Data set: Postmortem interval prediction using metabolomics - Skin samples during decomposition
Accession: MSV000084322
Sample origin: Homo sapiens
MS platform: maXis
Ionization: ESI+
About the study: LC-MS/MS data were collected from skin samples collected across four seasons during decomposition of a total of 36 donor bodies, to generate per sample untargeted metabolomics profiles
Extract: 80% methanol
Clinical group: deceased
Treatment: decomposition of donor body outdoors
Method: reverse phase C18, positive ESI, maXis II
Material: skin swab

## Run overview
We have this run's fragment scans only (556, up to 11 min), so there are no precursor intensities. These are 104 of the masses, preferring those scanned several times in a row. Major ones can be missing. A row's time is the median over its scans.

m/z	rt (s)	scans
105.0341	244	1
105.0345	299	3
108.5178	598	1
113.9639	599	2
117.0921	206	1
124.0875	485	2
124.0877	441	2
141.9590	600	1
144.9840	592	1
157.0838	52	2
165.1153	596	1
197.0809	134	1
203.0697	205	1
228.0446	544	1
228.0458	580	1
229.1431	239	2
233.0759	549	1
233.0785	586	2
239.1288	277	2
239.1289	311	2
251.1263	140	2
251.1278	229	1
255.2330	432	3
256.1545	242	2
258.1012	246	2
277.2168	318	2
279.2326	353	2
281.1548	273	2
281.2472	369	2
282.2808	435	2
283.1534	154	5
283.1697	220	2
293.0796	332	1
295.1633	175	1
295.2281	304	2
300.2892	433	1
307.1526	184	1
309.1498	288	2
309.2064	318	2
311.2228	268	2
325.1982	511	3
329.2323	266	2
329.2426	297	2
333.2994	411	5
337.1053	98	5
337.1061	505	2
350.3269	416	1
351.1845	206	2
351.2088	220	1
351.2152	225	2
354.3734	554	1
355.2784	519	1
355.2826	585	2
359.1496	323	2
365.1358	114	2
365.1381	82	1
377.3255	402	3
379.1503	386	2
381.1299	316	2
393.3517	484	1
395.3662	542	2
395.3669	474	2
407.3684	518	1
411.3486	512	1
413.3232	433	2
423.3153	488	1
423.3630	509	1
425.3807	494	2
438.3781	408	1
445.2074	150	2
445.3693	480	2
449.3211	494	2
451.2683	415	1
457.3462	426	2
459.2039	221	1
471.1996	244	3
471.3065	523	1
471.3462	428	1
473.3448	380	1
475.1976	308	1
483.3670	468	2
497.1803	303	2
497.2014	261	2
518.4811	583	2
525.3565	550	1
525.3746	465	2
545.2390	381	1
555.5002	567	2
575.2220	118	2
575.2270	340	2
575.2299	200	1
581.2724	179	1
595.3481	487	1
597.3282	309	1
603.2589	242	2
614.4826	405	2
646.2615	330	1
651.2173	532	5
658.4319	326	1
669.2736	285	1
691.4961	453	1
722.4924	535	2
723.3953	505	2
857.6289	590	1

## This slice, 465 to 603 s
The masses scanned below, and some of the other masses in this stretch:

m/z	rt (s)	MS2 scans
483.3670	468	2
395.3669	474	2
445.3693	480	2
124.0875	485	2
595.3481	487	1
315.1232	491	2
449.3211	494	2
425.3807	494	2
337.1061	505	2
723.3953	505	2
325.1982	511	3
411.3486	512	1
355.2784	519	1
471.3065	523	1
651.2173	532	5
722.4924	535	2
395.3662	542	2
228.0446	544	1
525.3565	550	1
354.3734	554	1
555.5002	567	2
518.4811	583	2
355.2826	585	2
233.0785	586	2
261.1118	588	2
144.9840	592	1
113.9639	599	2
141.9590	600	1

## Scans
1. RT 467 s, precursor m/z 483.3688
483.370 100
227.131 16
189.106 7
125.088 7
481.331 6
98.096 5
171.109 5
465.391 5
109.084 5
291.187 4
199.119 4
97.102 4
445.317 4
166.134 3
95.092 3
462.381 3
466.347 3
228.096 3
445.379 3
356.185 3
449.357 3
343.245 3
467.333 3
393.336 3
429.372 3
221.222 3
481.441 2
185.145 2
Precursor loses NH3 to 466.347. Low-mass fragments fit 98.096 C6H12N+, 97.102 C7H13+.

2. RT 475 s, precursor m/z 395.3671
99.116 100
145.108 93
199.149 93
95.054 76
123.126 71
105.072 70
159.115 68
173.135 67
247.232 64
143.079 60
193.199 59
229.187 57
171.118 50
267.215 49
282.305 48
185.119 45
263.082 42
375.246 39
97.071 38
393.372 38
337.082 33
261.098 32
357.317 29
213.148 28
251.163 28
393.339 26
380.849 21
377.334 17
Best ion formula, uncertain: C29H47+. This scan alone may not settle the call. Much of the strong signal is not assigned to this ion.

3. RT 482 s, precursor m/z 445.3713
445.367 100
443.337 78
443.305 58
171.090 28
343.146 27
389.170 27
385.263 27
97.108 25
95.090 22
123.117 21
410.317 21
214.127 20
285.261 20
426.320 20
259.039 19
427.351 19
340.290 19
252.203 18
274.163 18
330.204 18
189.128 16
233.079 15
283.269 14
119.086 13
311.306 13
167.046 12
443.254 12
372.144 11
Best ion formula, uncertain: C29H49O3+. This scan alone may not settle the call. Much of the strong signal is not assigned to this ion.

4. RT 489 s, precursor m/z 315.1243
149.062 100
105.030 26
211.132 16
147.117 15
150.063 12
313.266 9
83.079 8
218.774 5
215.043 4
The ion is C18H19O5+. This scan alone may not settle the call. Much of the strong signal is not assigned to this ion.

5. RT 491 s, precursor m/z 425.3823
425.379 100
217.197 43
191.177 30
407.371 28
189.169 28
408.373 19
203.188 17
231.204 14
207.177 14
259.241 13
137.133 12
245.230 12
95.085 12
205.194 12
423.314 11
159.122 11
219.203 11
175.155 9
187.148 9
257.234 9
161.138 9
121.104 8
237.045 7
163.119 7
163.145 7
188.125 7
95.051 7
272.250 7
Ranked ion formulas (unconfirmed): C24H49N4O2+, score 0.66. Top candidate: [M+H]+ of C24H48N4O2. Assuming C24H49N4O2+: assigned ions: 407.371 C24H47N4O+, 259.241 C14H31N2O2+, 257.234 C13H29N4O+, 217.197 C16H25+, 207.177 C14H23O+, 205.194 C15H25+, 191.177 C9H23N2O2+, 189.169 C8H21N4O+, 187.148 C14H19+, 175.155 C7H19N4O+, 163.145 C7H19N2O2+, 163.119 C5H15N4O2+, 161.138 C6H17N4O+, 159.122 C6H15N4O+, 137.133 C10H17+, 95.085 C7H11+, 95.051 C6H7O+. Precursor loses H2O to 407.371.

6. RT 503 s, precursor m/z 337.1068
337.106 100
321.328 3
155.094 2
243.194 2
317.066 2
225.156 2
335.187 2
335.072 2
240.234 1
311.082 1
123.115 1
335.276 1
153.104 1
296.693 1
Best ion formula, uncertain: C18H18NaO5+. Another ion of the same compound would help confirm this.

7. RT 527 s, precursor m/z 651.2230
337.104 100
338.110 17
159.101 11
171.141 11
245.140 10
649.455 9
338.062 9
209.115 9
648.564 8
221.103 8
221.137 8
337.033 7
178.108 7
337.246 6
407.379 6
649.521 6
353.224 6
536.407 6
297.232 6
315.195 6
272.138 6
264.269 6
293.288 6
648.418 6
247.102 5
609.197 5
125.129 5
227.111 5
Best ion formula, uncertain: C36H36NaO10+. This scan alone may not settle the call. (p = 0.77).
Fragment ions:
159.101 = C8H15O3+
209.115 = C10H18NaO3+
221.103 = C9H17O6+
227.111 = C8H19O7+
245.140 = C12H21O5+

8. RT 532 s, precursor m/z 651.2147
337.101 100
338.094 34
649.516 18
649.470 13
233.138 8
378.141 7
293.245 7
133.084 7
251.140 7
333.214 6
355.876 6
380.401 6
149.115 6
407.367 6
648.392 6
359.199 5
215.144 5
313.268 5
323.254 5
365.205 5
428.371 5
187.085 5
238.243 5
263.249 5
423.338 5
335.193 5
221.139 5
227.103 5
Best ion formula, uncertain: C36H36NaO10+. This scan alone may not settle the call. (p = 0.90).
Fragment ions:
215.144 = C15H19O+
227.103 = C13H16NaO2+
233.138 = C11H21O5+

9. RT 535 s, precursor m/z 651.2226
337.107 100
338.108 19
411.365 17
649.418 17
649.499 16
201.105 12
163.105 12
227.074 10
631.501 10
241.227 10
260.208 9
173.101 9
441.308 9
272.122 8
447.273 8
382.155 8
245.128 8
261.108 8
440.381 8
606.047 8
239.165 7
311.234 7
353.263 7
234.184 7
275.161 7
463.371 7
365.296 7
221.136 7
The ion is C36H36NaO10+. This scan alone may not settle the call. (p = 0.93).
Fragment ions:
227.074 = C7H15O8+
239.165 = C14H23O3+
261.108 = C13H18NaO4+

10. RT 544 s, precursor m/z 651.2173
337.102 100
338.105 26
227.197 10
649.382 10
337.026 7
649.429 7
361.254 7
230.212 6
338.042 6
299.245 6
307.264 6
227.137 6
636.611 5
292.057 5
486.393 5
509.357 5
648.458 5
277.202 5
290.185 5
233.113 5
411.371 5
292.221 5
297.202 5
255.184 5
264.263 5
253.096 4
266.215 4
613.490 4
The ion is C36H36NaO10+. This scan alone may not settle the call. (p = 0.95).
Fragment ions:
233.113 = C12H18NaO3+

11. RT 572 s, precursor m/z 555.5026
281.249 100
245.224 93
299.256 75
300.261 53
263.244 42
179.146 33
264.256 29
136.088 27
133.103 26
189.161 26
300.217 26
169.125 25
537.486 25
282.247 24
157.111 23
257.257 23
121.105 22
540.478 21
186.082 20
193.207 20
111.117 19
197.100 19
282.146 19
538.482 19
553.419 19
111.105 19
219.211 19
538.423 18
Best ion formula, uncertain: C34H67O5+. This scan alone may not settle the call. Much of the strong signal is not assigned to this ion.

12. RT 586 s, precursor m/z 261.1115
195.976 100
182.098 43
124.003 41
Best ion formula, uncertain: C13H18NaO4+. Another ion of the same compound would help confirm this.

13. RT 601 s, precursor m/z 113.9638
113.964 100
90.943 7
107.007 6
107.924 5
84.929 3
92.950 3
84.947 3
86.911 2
Likely iron adduct ion: FeC2H4NO+. This scan alone may not settle the call. (p = 0.95)

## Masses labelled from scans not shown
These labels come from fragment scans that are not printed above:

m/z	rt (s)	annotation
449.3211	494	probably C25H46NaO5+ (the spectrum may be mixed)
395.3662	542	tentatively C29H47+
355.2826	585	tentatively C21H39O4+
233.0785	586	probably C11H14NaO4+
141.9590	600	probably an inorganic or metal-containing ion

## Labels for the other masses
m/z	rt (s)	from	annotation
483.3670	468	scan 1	no label
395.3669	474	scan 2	tentatively C29H47+ (the spectrum may be mixed)
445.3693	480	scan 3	tentatively C29H49O3+ (the spectrum may be mixed)
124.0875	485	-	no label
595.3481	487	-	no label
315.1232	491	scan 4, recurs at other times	probably C18H19O5+ (the spectrum may be mixed) (perhaps background, or a peak's tail)
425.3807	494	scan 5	no label
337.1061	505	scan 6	tentatively C18H18NaO5+
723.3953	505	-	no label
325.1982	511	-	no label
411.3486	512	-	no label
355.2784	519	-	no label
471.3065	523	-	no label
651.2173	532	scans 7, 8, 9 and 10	tentatively C36H36NaO10+
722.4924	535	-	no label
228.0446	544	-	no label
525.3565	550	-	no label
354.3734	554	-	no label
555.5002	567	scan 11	tentatively C34H67O5+ (the spectrum may be mixed)
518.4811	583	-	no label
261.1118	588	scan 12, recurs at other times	tentatively C13H18NaO4+ (perhaps background, or a peak's tail)
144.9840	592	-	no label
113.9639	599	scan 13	probably an iron adduct ion